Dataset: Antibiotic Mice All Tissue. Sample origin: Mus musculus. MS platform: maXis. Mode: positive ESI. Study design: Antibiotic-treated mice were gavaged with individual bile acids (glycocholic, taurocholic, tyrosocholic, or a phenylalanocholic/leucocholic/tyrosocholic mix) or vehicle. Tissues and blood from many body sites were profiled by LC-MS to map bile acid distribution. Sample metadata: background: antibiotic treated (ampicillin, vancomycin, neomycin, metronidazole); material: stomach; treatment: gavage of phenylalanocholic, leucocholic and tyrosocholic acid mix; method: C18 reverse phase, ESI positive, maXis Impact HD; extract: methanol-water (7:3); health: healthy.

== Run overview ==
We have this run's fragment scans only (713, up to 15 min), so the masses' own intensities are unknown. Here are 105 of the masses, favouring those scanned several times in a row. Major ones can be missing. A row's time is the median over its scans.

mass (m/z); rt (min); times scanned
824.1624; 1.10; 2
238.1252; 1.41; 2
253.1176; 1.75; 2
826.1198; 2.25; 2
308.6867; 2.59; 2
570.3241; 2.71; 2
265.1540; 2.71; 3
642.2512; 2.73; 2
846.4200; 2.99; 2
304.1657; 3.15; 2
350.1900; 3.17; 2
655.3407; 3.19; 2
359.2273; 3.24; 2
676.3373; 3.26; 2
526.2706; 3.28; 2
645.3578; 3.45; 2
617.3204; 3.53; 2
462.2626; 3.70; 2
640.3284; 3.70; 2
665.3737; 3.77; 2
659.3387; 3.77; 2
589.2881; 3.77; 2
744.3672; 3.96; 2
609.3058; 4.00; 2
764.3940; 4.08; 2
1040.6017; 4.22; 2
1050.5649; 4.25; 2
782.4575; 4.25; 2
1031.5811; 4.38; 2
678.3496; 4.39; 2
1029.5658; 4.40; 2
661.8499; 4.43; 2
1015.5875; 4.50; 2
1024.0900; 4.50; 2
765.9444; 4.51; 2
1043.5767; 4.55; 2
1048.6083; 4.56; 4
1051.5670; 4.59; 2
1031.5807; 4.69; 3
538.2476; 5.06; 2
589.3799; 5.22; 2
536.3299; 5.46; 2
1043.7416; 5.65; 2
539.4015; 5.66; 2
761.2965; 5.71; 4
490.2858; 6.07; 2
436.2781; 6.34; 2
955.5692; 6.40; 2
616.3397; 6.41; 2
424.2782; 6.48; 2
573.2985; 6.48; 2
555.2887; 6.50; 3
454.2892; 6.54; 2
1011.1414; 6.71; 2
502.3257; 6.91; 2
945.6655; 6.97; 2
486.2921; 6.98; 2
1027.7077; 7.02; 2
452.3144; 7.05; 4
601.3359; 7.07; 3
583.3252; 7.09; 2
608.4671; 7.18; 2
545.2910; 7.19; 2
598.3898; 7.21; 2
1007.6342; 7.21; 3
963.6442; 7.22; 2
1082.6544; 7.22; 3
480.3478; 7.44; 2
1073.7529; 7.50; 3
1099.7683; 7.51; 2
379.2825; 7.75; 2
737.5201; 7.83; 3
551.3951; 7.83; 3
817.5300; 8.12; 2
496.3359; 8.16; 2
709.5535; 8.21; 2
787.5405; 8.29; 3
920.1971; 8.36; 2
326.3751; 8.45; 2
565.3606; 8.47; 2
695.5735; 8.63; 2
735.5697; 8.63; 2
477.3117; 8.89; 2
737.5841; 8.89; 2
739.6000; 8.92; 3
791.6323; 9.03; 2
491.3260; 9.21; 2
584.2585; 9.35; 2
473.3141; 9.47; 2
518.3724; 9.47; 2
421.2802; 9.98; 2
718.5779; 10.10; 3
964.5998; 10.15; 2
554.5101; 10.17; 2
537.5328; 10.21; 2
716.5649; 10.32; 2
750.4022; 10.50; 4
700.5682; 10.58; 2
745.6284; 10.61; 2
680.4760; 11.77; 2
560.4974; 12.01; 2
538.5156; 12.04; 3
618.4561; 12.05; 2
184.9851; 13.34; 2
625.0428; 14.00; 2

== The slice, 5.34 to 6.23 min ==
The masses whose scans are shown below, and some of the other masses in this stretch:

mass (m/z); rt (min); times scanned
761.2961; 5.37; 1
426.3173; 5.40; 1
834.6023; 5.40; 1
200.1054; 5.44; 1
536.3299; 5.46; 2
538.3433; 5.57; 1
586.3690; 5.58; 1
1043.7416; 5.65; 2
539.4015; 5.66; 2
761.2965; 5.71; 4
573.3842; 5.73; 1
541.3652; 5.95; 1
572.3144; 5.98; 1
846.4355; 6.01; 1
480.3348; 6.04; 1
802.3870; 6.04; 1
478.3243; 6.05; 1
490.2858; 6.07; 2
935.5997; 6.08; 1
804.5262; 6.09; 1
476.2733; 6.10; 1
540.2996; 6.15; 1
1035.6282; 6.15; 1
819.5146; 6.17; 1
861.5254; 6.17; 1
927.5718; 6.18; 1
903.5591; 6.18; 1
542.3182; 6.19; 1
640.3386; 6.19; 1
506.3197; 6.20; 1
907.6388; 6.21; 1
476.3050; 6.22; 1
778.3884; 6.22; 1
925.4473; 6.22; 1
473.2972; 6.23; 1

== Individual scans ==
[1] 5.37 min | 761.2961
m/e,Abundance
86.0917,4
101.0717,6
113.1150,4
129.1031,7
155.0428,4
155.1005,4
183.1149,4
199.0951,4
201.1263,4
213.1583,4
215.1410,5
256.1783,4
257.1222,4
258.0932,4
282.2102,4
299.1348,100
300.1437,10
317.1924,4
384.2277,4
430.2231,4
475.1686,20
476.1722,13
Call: Ion formula probably C39H45N4O12+. This scan alone may not settle the call. Estimated probability 0.69.
Fragment ions:
m/z 101.0717 C4H9N2O+
m/z 129.1031 C6H13N2O+
m/z 215.1410 C15H19O+
m/z 256.1783 C16H22N3+
m/z 300.1437 C14H22NO6+
Possible structures for C39H44N4O12 [M+H]+ (probability):
Bilirubin glucuronide, C=CC1=C(C)C(=Cc2[nH]c(Cc3[nH]c(C=C4NC(=O)C(C)=C4C=C)c(C)c3CCC(=O)O)c(CCC(=O)OC3OC(C(=O)O)C(O)C(O)C3O)c2C)NC1=O (0.15)
mono(glucosyluronic acid)bilirubin, C=CC1=C(C)C(=Cc2[nH]c(Cc3[nH]c(C=C4NC(=O)C(C)=C4C=C)c(C)c3CCC(=O)OC3OC(C(=O)O)C(O)C(O)C3O)c(CCC(=O)O)c2C)NC1=O (0.08)
C=CC1=C(C)C(=Cc2[nH]c(Cc3[nH]c(C=C4NC(=O)C(C)=C4C=C)c(C)c3CCC(=O)O)c(CCC(=O)OC3C(O)OC(C(=O)O)C(O)C3O)c2C)NC1=O (0.05)
C=CC1=C(C)C(=CC2=NC(Cc3[nH]c(C=C4NC(=O)C(C)=C4C=C)c(C)c3CCC(=O)OC3OC(C(=O)O)C(O)C(O)C3O)C(CCC(=O)O)=C2C)NC1=O (0.05)
not listed (0.67)

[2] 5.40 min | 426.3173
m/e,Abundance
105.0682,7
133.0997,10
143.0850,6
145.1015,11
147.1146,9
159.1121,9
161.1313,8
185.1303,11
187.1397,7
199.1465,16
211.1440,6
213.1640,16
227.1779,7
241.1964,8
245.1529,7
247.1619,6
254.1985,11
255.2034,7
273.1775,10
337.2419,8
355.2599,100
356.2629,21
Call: [M+NH4]+ of C24H40O5: cholic acid, CC(CCC(=O)O)C1CCC2C3C(O)CC4CC(O)CCC4(C)C3CC(O)C12C, or an isomer much like it. Estimated probability 0.94. Class: Steroids and steroid derivatives.
Fragment ions:
m/z 105.0682 C8H9+
m/z 133.0997 C10H13+
m/z 143.0850 C11H11+
m/z 145.1015 C11H13+
m/z 147.1146 C11H15+
m/z 161.1313 C12H17+
m/z 185.1303 C14H17+
m/z 199.1465 C15H19+
m/z 213.1640 C16H21+
m/z 227.1779 C17H23+
m/z 355.2599 C24H35O2+
Possible structures for C24H40O5 [M+NH4]+ (probability):
cholic acid, CC(CCC(=O)O)C1CCC2C3C(O)CC4CC(O)CCC4(C)C3CC(O)C12C (0.40)
CC(CCC(=O)O)C1C(O)CC2C3C(O)CC4CCCCC4(C)C3CC(O)C21C (0.06)
CC(CCC(=O)O)C1CC(O)C2C3CCC4CC(O)CCC4(C)C3C(O)CC12C (0.06)
avicholic acid, CC(CCC(=O)O)C1C(O)CC2C3C(O)CC4CC(O)CCC4(C)C3CCC21C (0.05)
CC(CCC(=O)O)C1CCC2C3C(O)CC4CC(O)CCC4(C)C3C(O)CC12C (0.03)
not listed (0.40)

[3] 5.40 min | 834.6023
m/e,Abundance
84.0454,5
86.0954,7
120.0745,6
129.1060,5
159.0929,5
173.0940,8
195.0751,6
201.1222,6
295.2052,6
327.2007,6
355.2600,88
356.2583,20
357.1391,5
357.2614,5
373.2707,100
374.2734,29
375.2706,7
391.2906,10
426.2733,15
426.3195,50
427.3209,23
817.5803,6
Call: Elutes with scan 2, and together they fit one molecule, C24H40O5, as [M+NH4]+ there and [2M+NH4]+ here. The ion is then C48H84NO10+.
Fragment ions:
m/z 173.0940 C12H13O+
m/z 295.2052 C21H27O+
m/z 327.2007 C14H31O8+
m/z 355.2600 C24H35O2+
m/z 356.2583 C23H34NO2+
m/z 373.2707 C24H37O3+
m/z 375.2706 C20H39O6+
m/z 426.3195 C24H44NO5+
m/z 817.5803 C48H81O10+ (loss of NH3)

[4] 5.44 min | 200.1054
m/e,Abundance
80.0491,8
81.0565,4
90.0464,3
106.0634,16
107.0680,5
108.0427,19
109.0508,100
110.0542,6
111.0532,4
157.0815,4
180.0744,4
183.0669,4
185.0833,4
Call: Likely formula C13H13NO ([M+H]+, ion C13H14NO+). Estimated probability 0.97.
Fragment ions:
m/z 80.0491 C5H6N+
m/z 106.0634 C7H8N+ (loss of C6H6O)
m/z 108.0427 C6H6NO+ (loss of C7H8)

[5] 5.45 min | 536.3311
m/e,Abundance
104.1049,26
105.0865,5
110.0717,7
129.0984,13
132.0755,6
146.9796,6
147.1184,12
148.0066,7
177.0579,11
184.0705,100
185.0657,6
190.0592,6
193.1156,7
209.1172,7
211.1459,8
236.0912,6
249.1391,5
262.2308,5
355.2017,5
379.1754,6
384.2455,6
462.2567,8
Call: Likely formula C26H50NO8P ([M+H]+, ion C26H51NO8P+). This scan alone may not settle the call. Estimated probability 0.71.
Fragment ions:
m/z 104.1049 C5H14NO+
m/z 184.0705 C5H15NO4P+
m/z 209.1172 C12H17O3+
m/z 236.0912 C12H14NO4+
m/z 384.2455 C17H39NO6P+
m/z 462.2567 C22H41NO7P+ (loss of C4H10O)

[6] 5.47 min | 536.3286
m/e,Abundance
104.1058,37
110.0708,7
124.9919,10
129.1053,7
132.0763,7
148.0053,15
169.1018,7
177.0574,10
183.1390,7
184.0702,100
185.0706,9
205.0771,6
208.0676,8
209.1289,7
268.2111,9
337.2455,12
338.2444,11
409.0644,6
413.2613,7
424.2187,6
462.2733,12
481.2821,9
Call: Ion formula probably C26H51NO8P+. This scan alone may not settle the call. Estimated probability 0.82.
Fragment ions:
m/z 104.1058 C5H14NO+
m/z 169.1018 C13H13+
m/z 183.1390 C11H19O2+
m/z 209.1289 C9H22O3P+
m/z 337.2455 C17H38O4P+
m/z 413.2613 C19H42O7P+

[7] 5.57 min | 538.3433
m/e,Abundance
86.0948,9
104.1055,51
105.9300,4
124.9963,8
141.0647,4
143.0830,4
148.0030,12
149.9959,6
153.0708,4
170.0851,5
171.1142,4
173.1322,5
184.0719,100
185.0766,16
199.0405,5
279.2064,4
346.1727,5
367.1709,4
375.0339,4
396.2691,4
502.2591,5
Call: Likely the lipid LPC 18:1;O (C26H52NO8P, [M+H]+). Estimated probability 0.86.
Fragment ions:
m/z 86.0948 C5H12N+
m/z 104.1055 C5H14NO+
m/z 149.9959 C3H5NO4P+
m/z 153.0708 C12H9+
m/z 171.1142 C13H15+
m/z 173.1322 C13H17+
m/z 184.0719 C5H15NO4P+

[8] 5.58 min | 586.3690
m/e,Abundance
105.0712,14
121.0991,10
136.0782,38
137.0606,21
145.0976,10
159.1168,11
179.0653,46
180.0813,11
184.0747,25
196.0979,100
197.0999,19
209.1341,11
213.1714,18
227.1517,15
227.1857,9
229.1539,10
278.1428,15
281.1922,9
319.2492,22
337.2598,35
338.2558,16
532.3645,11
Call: Composition C34H52NO7+; not identified further. Estimated probability 0.93.
Fragment ions:
m/z 121.0991 C9H13+
m/z 137.0606 C8H9O2+
m/z 159.1168 C12H15+
m/z 180.0813 C13H10N+
m/z 184.0747 C12H10NO+
m/z 196.0979 C10H14NO3+
m/z 281.1922 C13H29O6+
m/z 532.3645 C31H50NO6+ (loss of C3H2O)

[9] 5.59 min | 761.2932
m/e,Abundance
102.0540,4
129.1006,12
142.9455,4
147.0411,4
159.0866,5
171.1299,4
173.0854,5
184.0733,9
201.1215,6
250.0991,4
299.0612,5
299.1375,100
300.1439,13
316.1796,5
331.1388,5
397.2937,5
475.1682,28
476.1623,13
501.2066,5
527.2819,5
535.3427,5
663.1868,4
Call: Ion formula probably C39H45N4O12+. This scan alone may not settle the call. Estimated probability 0.59.
Fragment ions:
m/z 129.1006 C6H13N2O+
m/z 159.0866 C5H11N4O2+
m/z 201.1215 C9H17N2O3+
m/z 299.1375 C17H19N2O3+
m/z 300.1439 C14H22NO6+
m/z 316.1796 C21H22N3+
m/z 663.1868 C32H31N4O12+ (loss of C7H14)
Possible structures for C39H44N4O12 [M+H]+ (probability):
Bilirubin glucuronide, C=CC1=C(C)C(=Cc2[nH]c(Cc3[nH]c(C=C4NC(=O)C(C)=C4C=C)c(C)c3CCC(=O)O)c(CCC(=O)OC3OC(C(=O)O)C(O)C(O)C3O)c2C)NC1=O (0.13)
mono(glucosyluronic acid)bilirubin, C=CC1=C(C)C(=Cc2[nH]c(Cc3[nH]c(C=C4NC(=O)C(C)=C4C=C)c(C)c3CCC(=O)OC3OC(C(=O)O)C(O)C(O)C3O)c(CCC(=O)O)c2C)NC1=O (0.07)
C=CC1=C(C)C(=CC2=NC(Cc3[nH]c(C=C4NC(=O)C(C)=C4C=C)c(C)c3CCC(=O)OC3OC(C(=O)O)C(O)C(O)C3O)C(CCC(=O)O)=C2C)NC1=O (0.04)
C=CC1=C(C)C(=Cc2[nH]c(Cc3[nH]c(C=C4NC(=O)C(C)=C4C=C)c(C)c3CCC(=O)O)c(CCC(=O)OC3C(O)OC(C(=O)O)C(O)C3O)c2C)NC1=O (0.04)
not listed (0.72)

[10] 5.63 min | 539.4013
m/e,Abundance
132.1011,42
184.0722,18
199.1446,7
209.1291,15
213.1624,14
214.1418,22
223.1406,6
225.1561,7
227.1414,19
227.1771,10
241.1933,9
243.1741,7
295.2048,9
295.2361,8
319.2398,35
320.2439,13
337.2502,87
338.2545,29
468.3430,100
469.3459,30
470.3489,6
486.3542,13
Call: [M+NH4]+ of C30H51NO6; probably Leucocholic acid, CC(C)CC(NC(=O)CCC(C)C1CCC2C3C(O)CC4CC(O)CCC4(C)C3CC(O)C12C)C(=O)O or a near isomer. Estimated probability 0.81. Class: Steroids and steroid derivatives.
Fragment ions:
m/z 132.1011 C6H14NO2+
m/z 199.1446 C10H19N2O2+
m/z 213.1624 C16H21+
m/z 214.1418 C11H20NO3+
m/z 225.1561 C12H21N2O2+
m/z 227.1414 C16H19O+
m/z 227.1771 C17H23+
m/z 241.1933 C18H25+
m/z 243.1741 C17H23O+
m/z 295.2048 C21H27O+
m/z 295.2361 C17H31N2O2+
m/z 319.2398 C19H31N2O2+
m/z 337.2502 C19H33N2O3+
m/z 468.3430 C30H46NO3+
m/z 486.3542 C30H48NO4+ (loss of 2 H2O + NH3)

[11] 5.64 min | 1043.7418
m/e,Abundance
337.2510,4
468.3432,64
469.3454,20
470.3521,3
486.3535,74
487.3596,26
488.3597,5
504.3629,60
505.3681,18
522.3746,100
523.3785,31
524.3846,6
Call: Appears at about the same time as scan 10, and together they fit one molecule, C30H51NO6, as [M+NH4]+ there and [2M+H]+ here. So this ion is probably C60H103N2O12+.
Fragment ions:
m/z 337.2510 C24H33O+
m/z 468.3432 C30H46NO3+
m/z 486.3535 C30H48NO4+

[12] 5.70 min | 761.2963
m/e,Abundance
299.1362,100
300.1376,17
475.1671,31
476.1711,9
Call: [M+H]+ of C39H44N4O12; a weak lead is Bilirubin glucuronide, C=CC1=C(C)C(=Cc2[nH]c(Cc3[nH]c(C=C4NC(=O)C(C)=C4C=C)c(C)c3CCC(=O)O)c(CCC(=O)OC3OC(C(=O)O)C(O)C(O)C3O)c2C)NC1=O or something close to it. Estimated probability 0.53. Class: Tetrapyrroles and derivatives.
Possible structures for C39H44N4O12 [M+H]+ (probability):
Bilirubin glucuronide, C=CC1=C(C)C(=Cc2[nH]c(Cc3[nH]c(C=C4NC(=O)C(C)=C4C=C)c(C)c3CCC(=O)O)c(CCC(=O)OC3OC(C(=O)O)C(O)C(O)C3O)c2C)NC1=O (0.23)
mono(glucosyluronic acid)bilirubin, C=CC1=C(C)C(=Cc2[nH]c(Cc3[nH]c(C=C4NC(=O)C(C)=C4C=C)c(C)c3CCC(=O)OC3OC(C(=O)O)C(O)C(O)C3O)c(CCC(=O)O)c2C)NC1=O (0.21)
C=CC1=C(C)C(=Cc2[nH]c(Cc3[nH]c(C=C4NC(=O)C(C)=C4C=C)c(C)c3CCC(=O)O)c(CCC(=O)OC3C(O)C(O)OC(C(=O)O)C3O)c2C)NC1=O (0.03)
C=CC1=C(C)C(=Cc2[nH]c(Cc3[nH]c(C=C4NC(=O)C(C)=C4C=C)c(C)c3CCC(=O)O)c(CCC(=O)OC3C(O)OC(C(=O)O)C(O)C3O)c2C)NC1=O (0.03)
not listed (0.50)

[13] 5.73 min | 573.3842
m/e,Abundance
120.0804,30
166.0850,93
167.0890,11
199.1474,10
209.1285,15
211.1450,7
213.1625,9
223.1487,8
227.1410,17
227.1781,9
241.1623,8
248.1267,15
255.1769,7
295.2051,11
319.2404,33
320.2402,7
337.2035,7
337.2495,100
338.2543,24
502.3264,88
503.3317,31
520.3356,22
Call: Formula C33H49NO6, ion [M+NH4]+. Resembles Phe-CA (CC(CCC(=O)NC(Cc1ccccc1)C(=O)O)C1CCC2C3C(O)CC4CC(O)CCC4(C)C3CC(O)C12C) but not peak for peak; possibly an isomer.
Fragment ions:
m/z 120.0804 C8H10N+
m/z 166.0850 C9H12NO2+
m/z 199.1474 C15H19+
m/z 209.1285 C11H17N2O2+
m/z 213.1625 C16H21+
m/z 223.1487 C17H19+
m/z 227.1410 C16H19O+
m/z 227.1781 C17H23+
m/z 248.1267 C14H18NO3+
m/z 295.2051 C21H27O+
m/z 319.2404 C24H31+
m/z 502.3264 C33H44NO3+
m/z 520.3356 C33H46NO4+ (loss of 2 H2O + NH3)

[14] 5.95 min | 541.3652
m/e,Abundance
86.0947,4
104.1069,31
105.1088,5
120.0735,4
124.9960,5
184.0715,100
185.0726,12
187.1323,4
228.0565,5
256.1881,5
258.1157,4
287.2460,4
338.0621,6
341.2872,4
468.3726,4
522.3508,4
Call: Small ions: 104.1069 C5H14NO+. Often a marker: 104.1069 (choline); isomers are possible.

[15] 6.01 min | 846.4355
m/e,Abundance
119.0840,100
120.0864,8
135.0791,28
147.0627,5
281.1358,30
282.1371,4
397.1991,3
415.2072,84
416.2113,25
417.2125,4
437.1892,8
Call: Ion formula probably C48H64NO12+. This ion alone may not settle the call. Estimated probability 0.71.
Fragment ions:
m/z 119.0840 C9H11+
m/z 135.0791 C9H11O+
m/z 147.0627 C6H11O4+
m/z 281.1358 C15H21O5+

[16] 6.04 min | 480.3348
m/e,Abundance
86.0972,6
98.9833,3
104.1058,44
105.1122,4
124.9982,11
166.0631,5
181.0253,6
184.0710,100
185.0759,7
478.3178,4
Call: Ion formula probably C24H49NO6P+. The selected precursor is its M+2 isotope peak. Estimated probability 0.61.

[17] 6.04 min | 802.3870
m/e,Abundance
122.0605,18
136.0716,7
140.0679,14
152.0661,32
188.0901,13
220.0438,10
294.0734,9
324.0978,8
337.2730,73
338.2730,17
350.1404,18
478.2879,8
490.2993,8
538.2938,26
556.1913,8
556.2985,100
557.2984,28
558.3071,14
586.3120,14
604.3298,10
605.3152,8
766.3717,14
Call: Neutral losses: 2 H2O to 766.3717.

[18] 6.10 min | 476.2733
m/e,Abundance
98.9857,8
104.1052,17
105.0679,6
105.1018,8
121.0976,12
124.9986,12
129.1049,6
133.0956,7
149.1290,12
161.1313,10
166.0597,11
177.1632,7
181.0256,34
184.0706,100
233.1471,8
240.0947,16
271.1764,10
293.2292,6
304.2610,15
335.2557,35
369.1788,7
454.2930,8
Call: Ion formula probably C23H43NO7P+. This scan alone may not settle the call. Estimated probability 0.84.
Fragment ions:
m/z 104.1052 C5H14NO+
m/z 105.0679 C8H9+
m/z 124.9986 C2H6O4P+
m/z 161.1313 C12H17+
m/z 177.1632 C13H21+
m/z 184.0706 C5H15NO4P+
m/z 304.2610 C20H34NO+
m/z 335.2557 C21H35O3+

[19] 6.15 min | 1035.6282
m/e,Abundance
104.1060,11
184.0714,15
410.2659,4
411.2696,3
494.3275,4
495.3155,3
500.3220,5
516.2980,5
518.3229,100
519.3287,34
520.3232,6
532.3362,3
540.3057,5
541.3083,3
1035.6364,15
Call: Ion formula probably C52H97N2O14P2+. Estimated probability 0.76.
Fragment ions:
m/z 104.1060 C5H14NO+
m/z 184.0714 C5H15NO4P+
m/z 1035.6364 C52H97N2O14P2+ (precursor)

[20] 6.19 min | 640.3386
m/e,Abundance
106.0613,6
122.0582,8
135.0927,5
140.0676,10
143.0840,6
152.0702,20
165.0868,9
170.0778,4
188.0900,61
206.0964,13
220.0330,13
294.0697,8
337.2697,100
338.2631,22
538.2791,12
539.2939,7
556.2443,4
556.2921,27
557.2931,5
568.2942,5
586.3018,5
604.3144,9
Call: Likely formula C29H54NO12P ([M+H]+, ion C29H55NO12P+). Estimated probability 0.92. Class: Glycerophospholipids.
Fragment ions:
m/z 122.0582 C7H8NO+
m/z 143.0840 C11H11+
m/z 152.0702 C8H10NO2+
m/z 188.0900 C8H14NO4+
m/z 206.0964 C15H12N+
m/z 337.2697 C21H37O3+
m/z 539.2939 C25H48O10P+
m/z 556.2443 C23H43NO12P+ (loss of C6H12)
m/z 568.2942 C29H47NO8P+
m/z 586.3018 C25H49NO12P+ (loss of C4H6)
Possible structures for C29H54NO12P [M+H]+ (probability):
CCCCCC=CCC=CCCCCCCCC(=O)OCC(O)COP(=O)(O)OCCNCC1(O)OCC(O)C(O)C1O (0.44)
CCCCCC=CCC=CCCCCCCCC(=O)OC(CO)COP(=O)(O)OCCNCC1(O)OCC(O)C(O)C1O (0.27)
Hexosyl LPE 18:2, CCCCCC=CCC=CCCCCCCCC(=O)OC(CO)COP(=O)(O)OCCNC1OC(CO)C(O)C(O)C1O (0.06)
not listed (0.23)

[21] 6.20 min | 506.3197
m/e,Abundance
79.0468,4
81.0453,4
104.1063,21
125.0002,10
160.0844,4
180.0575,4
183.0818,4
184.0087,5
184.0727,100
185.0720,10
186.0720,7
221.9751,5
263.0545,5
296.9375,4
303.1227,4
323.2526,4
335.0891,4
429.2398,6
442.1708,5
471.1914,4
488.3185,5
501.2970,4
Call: lysophosphatidylcholine; LPC 17:2; C25H48NO7P; [M+H]+.
Fragment ions:
m/z 104.1063 C5H14NO+
m/z 125.0002 C2H6O4P+
m/z 429.2398 C22H38O6P+

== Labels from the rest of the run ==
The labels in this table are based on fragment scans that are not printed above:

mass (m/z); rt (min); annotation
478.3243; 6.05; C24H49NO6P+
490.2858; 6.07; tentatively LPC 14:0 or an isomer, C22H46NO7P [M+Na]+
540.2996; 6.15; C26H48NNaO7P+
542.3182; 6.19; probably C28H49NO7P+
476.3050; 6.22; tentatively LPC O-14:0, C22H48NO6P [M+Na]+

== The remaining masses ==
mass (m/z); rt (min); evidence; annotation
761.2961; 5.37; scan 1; tentatively C39H45N4O12+
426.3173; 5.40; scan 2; cholic acid or an isomer, C24H40O5 [M+NH4]+
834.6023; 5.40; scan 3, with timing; probably [2M+NH4]+ of the molecule that gives 426.3173 (cholic acid or an isomer)
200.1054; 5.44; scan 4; probably C13H13NO [M+H]+
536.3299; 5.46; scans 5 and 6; probably C26H50NO8P [M+H]+
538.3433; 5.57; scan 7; likely LPC 18:1;O, C26H52NO8P [M+H]+
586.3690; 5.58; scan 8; C34H52NO7+
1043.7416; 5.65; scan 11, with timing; probably [2M+H]+ of the molecule that gives 539.4015 (likely Leucocholic acid or an isomer)
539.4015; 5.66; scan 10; likely Leucocholic acid or an isomer, C30H51NO6 [M+NH4]+
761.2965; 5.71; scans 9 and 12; tentatively Bilirubin glucuronide or an isomer, C39H44N4O12 [M+H]+
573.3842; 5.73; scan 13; tentatively Phe-CA or an isomer, C33H49NO6 [M+NH4]+
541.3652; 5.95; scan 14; unknown
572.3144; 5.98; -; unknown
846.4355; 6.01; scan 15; tentatively C48H64NO12+
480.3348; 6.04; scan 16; perhaps an isotope peak of C24H49NO6P+
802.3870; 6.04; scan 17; unknown
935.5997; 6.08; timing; probably [2M+H]+ of the molecule that gives 490.2858 (tentatively LPC 14:0 or an isomer)
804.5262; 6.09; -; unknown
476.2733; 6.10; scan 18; tentatively C23H43NO7P+
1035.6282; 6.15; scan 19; tentatively C52H97N2O14P2+
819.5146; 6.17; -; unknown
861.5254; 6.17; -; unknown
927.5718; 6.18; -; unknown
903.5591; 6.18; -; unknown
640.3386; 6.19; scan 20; probably C29H54NO12P [M+H]+
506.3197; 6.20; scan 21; LPC 17:2, C25H48NO7P [M+H]+
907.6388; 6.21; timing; probably [2M+H]+ of the molecule that gives 476.3050 (tentatively LPC O-14:0)
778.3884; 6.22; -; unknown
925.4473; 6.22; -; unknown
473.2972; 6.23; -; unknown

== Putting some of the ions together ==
- At 5.40 min, 2 masses probably come from one molecule, cholic acid or an isomer (C24H40O5): 426.3173 [M+NH4]+ and 834.6023 [2M+NH4]+.
- At 5.66 min, 2 masses probably come from one molecule, likely Leucocholic acid or an isomer (C30H51NO6): 539.4015 [M+NH4]+ and 1043.7416 [2M+H]+.
- At 6.07 min, 2 masses probably come from one molecule, tentatively LPC 14:0 or an isomer (C22H46NO7P): 490.2858 [M+Na]+ and 935.5997 [2M+H]+.
- At 6.22 min, 2 masses probably come from one molecule, tentatively LPC O-14:0 (C22H48NO6P): 476.3050 [M+Na]+ and 907.6388 [2M+H]+.